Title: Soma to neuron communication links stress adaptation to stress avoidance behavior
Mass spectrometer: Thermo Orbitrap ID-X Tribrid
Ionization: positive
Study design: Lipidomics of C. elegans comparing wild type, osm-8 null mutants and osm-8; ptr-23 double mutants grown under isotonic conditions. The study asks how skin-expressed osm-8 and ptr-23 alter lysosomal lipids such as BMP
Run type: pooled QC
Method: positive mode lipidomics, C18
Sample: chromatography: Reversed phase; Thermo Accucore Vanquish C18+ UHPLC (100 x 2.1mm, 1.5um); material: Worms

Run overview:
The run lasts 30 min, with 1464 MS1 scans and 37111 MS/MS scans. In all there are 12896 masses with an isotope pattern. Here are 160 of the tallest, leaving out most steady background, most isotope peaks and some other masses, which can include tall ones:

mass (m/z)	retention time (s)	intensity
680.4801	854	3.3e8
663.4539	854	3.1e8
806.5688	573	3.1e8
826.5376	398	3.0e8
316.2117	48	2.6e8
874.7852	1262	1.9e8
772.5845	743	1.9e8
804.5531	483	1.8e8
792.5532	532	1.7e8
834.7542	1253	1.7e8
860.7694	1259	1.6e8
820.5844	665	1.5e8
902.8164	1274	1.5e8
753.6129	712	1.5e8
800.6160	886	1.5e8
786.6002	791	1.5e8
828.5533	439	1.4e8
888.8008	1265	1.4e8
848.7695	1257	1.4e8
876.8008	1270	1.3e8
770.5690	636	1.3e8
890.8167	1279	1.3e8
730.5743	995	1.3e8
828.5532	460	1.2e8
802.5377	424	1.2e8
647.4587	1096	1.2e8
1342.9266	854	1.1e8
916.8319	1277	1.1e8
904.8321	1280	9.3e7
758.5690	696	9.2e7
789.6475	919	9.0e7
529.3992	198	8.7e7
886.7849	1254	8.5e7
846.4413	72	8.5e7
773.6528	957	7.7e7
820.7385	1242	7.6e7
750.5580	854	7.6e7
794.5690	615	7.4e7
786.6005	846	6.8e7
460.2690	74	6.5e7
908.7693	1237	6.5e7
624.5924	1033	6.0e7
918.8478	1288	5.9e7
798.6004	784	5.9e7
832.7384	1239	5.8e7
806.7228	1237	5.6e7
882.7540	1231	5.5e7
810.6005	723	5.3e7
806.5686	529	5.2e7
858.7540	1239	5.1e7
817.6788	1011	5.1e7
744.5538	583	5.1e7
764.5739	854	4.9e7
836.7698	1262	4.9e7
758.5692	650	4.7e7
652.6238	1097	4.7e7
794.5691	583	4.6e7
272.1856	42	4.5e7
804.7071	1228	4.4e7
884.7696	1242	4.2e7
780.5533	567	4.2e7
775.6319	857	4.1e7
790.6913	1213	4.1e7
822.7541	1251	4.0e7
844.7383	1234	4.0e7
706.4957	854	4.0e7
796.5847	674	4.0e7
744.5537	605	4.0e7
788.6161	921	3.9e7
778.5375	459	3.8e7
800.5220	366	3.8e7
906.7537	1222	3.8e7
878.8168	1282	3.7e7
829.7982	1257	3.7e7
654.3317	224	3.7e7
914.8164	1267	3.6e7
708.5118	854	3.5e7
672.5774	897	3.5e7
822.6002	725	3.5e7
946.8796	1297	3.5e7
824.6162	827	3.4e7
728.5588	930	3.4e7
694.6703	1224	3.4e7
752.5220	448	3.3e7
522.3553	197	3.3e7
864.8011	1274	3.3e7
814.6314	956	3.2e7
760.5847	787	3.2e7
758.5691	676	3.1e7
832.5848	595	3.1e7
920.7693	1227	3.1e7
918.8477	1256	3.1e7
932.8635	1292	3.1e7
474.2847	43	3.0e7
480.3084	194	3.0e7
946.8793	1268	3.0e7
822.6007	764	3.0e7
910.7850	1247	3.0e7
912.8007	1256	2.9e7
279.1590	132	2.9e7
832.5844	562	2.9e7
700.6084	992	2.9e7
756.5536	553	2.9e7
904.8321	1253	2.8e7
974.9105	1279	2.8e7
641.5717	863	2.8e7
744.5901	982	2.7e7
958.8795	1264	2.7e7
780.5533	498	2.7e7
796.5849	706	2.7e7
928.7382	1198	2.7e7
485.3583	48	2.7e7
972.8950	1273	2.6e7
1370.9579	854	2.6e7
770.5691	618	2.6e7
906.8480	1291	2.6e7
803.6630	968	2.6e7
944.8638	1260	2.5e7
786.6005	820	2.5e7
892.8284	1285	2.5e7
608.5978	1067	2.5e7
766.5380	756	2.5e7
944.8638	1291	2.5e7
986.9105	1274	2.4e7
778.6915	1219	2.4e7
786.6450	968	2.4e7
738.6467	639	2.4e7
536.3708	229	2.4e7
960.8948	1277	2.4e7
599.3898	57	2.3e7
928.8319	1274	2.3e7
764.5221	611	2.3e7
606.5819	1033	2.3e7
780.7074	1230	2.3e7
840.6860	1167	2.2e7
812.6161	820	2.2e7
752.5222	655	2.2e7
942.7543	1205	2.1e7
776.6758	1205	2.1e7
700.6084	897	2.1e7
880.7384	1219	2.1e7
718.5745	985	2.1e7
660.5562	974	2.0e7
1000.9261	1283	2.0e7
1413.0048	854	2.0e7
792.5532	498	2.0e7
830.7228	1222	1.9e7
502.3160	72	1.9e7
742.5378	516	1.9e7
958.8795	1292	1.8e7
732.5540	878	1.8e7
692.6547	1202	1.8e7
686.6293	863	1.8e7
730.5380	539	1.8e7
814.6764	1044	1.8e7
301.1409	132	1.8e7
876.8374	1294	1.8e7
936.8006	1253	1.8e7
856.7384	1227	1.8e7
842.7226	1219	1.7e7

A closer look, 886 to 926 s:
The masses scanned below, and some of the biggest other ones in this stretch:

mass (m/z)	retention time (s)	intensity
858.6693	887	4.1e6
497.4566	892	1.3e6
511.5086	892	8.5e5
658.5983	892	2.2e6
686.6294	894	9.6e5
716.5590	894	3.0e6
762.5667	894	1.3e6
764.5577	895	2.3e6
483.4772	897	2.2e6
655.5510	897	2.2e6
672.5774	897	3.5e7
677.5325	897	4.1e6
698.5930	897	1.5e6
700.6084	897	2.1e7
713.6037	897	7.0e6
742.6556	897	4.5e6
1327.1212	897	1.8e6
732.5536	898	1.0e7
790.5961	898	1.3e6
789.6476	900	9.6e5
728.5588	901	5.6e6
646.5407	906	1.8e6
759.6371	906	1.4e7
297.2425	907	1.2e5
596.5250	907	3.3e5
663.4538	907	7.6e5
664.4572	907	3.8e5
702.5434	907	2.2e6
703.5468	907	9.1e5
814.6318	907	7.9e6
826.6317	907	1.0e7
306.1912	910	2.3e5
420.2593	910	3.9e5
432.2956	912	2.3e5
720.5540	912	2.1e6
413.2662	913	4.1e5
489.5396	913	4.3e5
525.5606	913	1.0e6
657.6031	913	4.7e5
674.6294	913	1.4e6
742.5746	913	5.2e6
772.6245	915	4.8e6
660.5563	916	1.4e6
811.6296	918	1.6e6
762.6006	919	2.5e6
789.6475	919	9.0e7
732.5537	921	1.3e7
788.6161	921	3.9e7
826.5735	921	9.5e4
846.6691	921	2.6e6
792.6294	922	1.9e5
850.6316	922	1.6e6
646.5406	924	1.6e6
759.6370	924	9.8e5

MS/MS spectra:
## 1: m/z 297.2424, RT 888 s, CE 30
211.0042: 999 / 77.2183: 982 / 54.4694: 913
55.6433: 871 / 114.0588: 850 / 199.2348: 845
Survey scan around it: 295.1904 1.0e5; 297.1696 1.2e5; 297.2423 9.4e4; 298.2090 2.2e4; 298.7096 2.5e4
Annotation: Best ion formula, uncertain: C18H33O3+. A better scan would help confirm this. Much of the strong signal is not assigned to this ion. The spectrum may be mixed.

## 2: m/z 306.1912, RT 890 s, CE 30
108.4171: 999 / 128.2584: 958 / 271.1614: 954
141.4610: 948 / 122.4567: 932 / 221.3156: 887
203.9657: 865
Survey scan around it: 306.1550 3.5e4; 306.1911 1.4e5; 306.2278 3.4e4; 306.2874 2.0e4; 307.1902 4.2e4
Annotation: The ion is C14H28NO6+. Another ion of the same compound would help confirm this. Much of the strong signal is not assigned to this ion.

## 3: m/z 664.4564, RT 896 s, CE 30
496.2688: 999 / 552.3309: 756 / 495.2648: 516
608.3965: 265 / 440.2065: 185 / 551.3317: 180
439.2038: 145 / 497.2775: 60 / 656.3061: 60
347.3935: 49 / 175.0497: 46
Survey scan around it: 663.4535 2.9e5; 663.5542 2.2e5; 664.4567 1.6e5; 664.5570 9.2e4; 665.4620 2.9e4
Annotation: The ion is C42H64O4P+. The selected precursor is its M+1 isotope peak.

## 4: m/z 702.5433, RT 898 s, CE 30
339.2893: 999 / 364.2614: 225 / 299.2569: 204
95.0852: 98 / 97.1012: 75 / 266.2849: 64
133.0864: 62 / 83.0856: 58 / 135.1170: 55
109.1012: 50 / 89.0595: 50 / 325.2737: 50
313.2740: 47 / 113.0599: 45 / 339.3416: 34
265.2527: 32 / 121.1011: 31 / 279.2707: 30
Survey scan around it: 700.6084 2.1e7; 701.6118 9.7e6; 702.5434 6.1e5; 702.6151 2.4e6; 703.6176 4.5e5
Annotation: Likely formula C39H76NO7P ([M+H]+, ion C39H77NO7P+). Class: Glycerophospholipids.
Peak assignments:
  83.0856 C6H11+
  95.0852 C7H11+
  97.1012 C7H13+
  109.1012 C8H13+
  113.0599 C6H9O2+
  135.1170 C10H15+
  299.2569 C18H35O3+
  313.2740 C19H37O3+
  325.2737 C20H37O3+
  339.2893 C21H39O3+
  364.2614 C18H39NO4P+

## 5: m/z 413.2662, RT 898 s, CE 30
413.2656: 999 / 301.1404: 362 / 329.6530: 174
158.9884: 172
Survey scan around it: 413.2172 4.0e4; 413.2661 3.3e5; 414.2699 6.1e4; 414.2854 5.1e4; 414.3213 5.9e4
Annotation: Best ion formula, uncertain: C24H38NaO4+. A better scan would help confirm this.
Ranked candidates for C24H38O4 [M+Na]+:
  Diisooctyl phthalate, CC(C)CCCCCOC(=O)c1ccccc1C(=O)OCCCCCC(C)C 9%
  Dioctyl Phthalate, CCCCCCCCOC(=O)c1ccccc1C(=O)OCCCCCCCC 8%
  something else 83%
Peak assignments:
  301.1404 C16H22NaO4+
  413.2656 C24H38NaO4+ (precursor)

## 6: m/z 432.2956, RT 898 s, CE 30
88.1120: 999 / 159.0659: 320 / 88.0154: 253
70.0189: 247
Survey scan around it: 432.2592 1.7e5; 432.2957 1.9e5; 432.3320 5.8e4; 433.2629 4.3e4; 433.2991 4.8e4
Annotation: Best ion formula, uncertain: C22H42NO7+. A better scan would help confirm this. The spectrum may be mixed.
Peak assignments:
  88.1120 C5H14N+
  159.0659 C7H11O4+

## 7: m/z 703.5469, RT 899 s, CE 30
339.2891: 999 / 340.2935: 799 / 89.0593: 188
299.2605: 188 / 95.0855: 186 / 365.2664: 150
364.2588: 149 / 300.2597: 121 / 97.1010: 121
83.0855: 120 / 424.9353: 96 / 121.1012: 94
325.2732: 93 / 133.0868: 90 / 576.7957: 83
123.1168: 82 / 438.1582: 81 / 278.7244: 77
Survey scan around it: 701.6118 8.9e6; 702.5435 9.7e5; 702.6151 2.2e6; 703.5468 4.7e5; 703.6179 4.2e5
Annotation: The ion is C39H77NO7P+. Class: Glycerophospholipids. The selected precursor is its M+1 isotope peak.

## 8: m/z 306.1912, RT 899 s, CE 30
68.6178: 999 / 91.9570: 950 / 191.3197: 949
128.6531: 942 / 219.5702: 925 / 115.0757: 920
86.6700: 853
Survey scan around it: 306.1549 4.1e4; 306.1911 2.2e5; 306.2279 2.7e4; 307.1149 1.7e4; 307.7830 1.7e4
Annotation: Best ion formula, uncertain: C14H28NO6+. A better scan would help confirm this. Much of the strong signal is not assigned to this ion.

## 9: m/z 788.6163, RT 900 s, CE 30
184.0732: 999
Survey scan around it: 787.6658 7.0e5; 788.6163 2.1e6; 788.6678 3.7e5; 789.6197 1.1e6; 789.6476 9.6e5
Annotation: Likely formula C44H86NO8P ([M+H]+, ion C44H87NO8P+). Class: Glycerophospholipids.
Peak assignments:
  184.0732 C5H15NO4P+

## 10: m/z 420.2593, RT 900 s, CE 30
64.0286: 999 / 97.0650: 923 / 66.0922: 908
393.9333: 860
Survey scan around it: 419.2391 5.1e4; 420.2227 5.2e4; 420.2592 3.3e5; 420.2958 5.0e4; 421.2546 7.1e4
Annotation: Best ion formula, uncertain: C20H38NO8+. A better scan would help confirm this. Much of the strong signal is not assigned to this ion.

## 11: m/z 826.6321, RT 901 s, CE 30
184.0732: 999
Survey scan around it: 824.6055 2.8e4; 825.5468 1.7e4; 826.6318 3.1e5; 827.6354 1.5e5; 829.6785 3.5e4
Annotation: Likely formula C47H88NO8P ([M+H]+, ion C47H89NO8P+). Class: Glycerophospholipids.
Peak assignments:
  184.0732 C5H15NO4P+

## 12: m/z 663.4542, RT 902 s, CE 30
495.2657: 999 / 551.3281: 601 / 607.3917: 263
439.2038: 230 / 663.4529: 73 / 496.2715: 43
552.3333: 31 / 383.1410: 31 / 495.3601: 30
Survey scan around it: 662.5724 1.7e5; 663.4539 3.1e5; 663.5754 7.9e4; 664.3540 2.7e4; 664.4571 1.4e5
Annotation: C42H63O4P, seen as [M+H]+. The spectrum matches Tris(2,4-di-tert-butylphenyl)phosphate, CC(C)(C)c1ccc(OP(=O)(Oc2ccc(C(C)(C)C)cc2C(C)(C)C)Oc2ccc(C(C)(C)C)cc2C(C)(C)C)c(C(C)(C)C)c1 (MSI level 2). (Organic acids and derivatives > Organic phosphoric acids and derivatives).
Peak assignments:
  383.1410 C22H24O4P+
  439.2038 C26H32O4P+
  495.2657 C30H40O4P+
  551.3281 C34H48O4P+
  607.3917 C38H56O4P+
  663.4529 C42H64O4P+ (precursor)

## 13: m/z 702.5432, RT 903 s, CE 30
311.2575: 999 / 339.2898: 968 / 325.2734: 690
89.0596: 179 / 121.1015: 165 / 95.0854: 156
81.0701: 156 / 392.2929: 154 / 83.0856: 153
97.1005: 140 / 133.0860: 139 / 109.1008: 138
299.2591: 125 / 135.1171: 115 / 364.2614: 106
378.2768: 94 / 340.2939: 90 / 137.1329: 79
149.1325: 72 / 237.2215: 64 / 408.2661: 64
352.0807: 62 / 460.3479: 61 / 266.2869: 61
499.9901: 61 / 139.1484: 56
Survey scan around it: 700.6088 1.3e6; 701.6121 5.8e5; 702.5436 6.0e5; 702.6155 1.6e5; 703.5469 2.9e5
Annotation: The ion is C39H77NO7P+. Class: Glycerophospholipids.
Peak assignments:
  81.0701 C6H9+
  83.0856 C6H11+
  95.0854 C7H11+
  97.1005 C7H13+
  109.1008 C8H13+
  121.1015 C9H13+
  135.1171 C10H15+
  137.1329 C10H17+
  139.1484 C10H19+
  149.1325 C11H17+
  237.2215 C16H29O+
  311.2575 C19H35O3+
  325.2734 C20H37O3+
  364.2614 C18H39NO4P+
  378.2768 C19H41NO4P+
  392.2929 C20H43NO4P+

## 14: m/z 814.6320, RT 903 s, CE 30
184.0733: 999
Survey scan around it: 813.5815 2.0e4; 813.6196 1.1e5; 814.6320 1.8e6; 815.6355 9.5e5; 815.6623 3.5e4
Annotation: Likely formula C46H88NO8P ([M+H]+, ion C46H89NO8P+). Class: Glycerophospholipids.
Peak assignments:
  184.0733 C5H15NO4P+

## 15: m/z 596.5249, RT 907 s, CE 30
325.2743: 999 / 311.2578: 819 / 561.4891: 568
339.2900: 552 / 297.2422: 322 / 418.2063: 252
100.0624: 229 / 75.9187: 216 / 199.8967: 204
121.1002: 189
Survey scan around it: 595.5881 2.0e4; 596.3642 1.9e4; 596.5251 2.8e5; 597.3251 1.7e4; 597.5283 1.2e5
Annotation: diacylglycerol; DG 33:2; C36H66O5; [M+NH4]+.
Peak assignments:
  121.1002 C9H13+
  297.2422 C18H33O3+
  311.2578 C19H35O3+

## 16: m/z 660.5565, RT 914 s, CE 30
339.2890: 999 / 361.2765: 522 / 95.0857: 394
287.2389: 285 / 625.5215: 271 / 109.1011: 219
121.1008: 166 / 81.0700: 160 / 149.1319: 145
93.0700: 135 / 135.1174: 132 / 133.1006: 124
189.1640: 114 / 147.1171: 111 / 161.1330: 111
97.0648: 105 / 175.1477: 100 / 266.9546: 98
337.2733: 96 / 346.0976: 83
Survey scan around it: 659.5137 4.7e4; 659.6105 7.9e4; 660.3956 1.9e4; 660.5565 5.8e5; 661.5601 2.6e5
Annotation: The ion is C41H74NO5+. Class: Glycerolipids.
Peak assignments:
  81.0700 C6H9+
  93.0700 C7H9+
  95.0857 C7H11+
  97.0648 C6H9O+
  109.1011 C8H13+
  121.1008 C9H13+
  133.1006 C10H13+
  135.1174 C10H15+
  147.1171 C11H15+
  149.1319 C11H17+
  161.1330 C12H17+
  175.1477 C13H19+
  189.1640 C14H21+
  337.2733 C21H37O3+
  339.2890 C21H39O3+
  361.2765 C26H35N+•

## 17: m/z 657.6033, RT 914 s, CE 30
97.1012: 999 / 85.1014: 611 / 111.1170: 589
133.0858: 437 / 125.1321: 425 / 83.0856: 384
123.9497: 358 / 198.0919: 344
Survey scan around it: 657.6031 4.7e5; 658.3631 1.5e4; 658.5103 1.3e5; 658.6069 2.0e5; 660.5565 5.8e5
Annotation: Likely formula C40H80O6 ([M+H]+, ion C40H81O6+).
Peak assignments:
  83.0856 C6H11+
  85.1014 C6H13+
  97.1012 C7H13+
  111.1170 C8H15+
  125.1321 C9H17+

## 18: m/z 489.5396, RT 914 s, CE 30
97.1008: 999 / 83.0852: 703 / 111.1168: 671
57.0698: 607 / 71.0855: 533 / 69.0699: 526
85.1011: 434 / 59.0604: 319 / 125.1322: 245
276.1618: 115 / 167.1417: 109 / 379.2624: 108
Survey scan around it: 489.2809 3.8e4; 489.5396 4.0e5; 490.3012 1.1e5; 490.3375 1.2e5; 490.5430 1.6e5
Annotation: The ion is best explained as C35H69+.
Peak assignments:
  57.0698 C4H9+
  69.0699 C5H9+
  71.0855 C5H11+
  83.0852 C6H11+
  85.1011 C6H13+
  97.1008 C7H13+
  111.1168 C8H15+
  125.1322 C9H17+

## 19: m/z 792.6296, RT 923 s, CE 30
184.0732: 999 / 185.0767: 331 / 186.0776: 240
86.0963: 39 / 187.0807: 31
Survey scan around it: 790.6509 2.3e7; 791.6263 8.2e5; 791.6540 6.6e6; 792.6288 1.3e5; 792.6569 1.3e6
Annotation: Best ion formula, uncertain: C44H89NO8P+. The selected precursor is its M+2 isotope peak. The spectrum may be mixed.

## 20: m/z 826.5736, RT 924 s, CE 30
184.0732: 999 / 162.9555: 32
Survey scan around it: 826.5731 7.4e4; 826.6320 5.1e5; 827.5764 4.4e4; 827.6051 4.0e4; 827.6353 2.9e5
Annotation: This mass peaks at the same time as that of scan 9, and the two masses fit one molecule, C44H86NO8P, as [M+H]+ there and [M+K]+ here. A weak lead: PC 36:1, C44H86NO8P, [M+K]+. Another ion of the same compound would help confirm this. The spectrum may be mixed.

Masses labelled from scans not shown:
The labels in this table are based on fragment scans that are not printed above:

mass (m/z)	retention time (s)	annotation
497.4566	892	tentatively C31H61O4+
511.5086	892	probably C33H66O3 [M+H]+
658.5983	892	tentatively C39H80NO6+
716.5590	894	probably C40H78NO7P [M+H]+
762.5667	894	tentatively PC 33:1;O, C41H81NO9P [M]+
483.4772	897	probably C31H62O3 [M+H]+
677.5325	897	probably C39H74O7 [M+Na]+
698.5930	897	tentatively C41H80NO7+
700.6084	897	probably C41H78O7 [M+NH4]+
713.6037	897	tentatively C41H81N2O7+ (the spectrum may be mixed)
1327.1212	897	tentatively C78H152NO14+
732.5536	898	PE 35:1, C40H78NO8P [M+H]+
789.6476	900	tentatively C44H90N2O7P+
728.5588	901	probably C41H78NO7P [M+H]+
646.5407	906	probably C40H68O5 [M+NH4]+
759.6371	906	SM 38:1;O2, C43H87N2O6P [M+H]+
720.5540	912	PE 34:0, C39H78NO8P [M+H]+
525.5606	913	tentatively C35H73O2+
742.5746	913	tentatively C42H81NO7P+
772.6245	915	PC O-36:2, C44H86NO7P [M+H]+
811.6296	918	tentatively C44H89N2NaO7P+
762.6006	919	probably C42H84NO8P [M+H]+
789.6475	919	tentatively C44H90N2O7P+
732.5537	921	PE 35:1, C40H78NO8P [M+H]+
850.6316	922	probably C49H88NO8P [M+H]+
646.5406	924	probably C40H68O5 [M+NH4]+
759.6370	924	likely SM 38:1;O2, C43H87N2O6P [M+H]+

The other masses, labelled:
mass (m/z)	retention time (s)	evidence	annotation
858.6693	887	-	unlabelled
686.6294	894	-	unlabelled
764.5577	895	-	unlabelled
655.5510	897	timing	probably [M+H]+ of the molecule that gives 677.5325 (C39H74O7)
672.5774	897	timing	probably [M+NH4]+ of the molecule that gives 677.5325 (C39H74O7)
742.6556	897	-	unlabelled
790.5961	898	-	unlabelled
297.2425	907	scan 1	tentatively C18H33O3+ (the spectrum may be mixed)
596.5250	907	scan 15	DG 33:2, C36H66O5 [M+NH4]+
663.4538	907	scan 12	putatively Tris(2,4-di-tert-butylphenyl)phosphate, C42H63O4P [M+H]+, usually a lab contaminant
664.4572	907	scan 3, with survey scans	probably an isotope peak of 663.4538
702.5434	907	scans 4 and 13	probably C39H76NO7P [M+H]+
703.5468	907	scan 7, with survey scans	probably an isotope peak of 702.5434
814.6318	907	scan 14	probably C46H88NO8P [M+H]+
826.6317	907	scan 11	probably C47H88NO8P [M+H]+
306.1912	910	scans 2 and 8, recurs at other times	probably C14H28NO6+ (the spectrum may be mixed) (perhaps background, or a peak's tail)
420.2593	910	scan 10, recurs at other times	tentatively C20H38NO8+ (the spectrum may be mixed) (perhaps background, or a peak's tail)
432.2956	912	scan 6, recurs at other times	tentatively C22H42NO7+ (the spectrum may be mixed) (perhaps background, or a peak's tail)
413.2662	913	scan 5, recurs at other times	tentatively C24H38NaO4+ (perhaps background, or a peak's tail)
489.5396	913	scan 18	C35H69+
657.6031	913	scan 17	probably C40H80O6 [M+H]+
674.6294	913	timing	probably [M+NH4]+ of the molecule that gives 657.6031 (C40H80O6)
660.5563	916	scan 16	C41H74NO5+
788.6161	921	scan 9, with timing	probably [M+H]+ of the molecule that gives 826.5735 (tentatively PC 36:1)
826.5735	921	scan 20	tentatively PC 36:1, C44H86NO8P [M+K]+ (the spectrum may be mixed)
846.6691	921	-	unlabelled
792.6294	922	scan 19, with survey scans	probably an isotope peak of 788.6161

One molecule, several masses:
- At 897 s, 3 masses probably come from one molecule, C39H74O7: 677.5325 [M+Na]+, 655.5510 [M+H]+ and 672.5774 [M+NH4]+.
- At 913 s, 2 masses probably come from one molecule, C40H80O6: 657.6031 [M+H]+ and 674.6294 [M+NH4]+.
- At 921 s, 2 masses probably come from one molecule, tentatively PC 36:1 (C44H86NO8P): 826.5735 [M+K]+ and 788.6161 [M+H]+.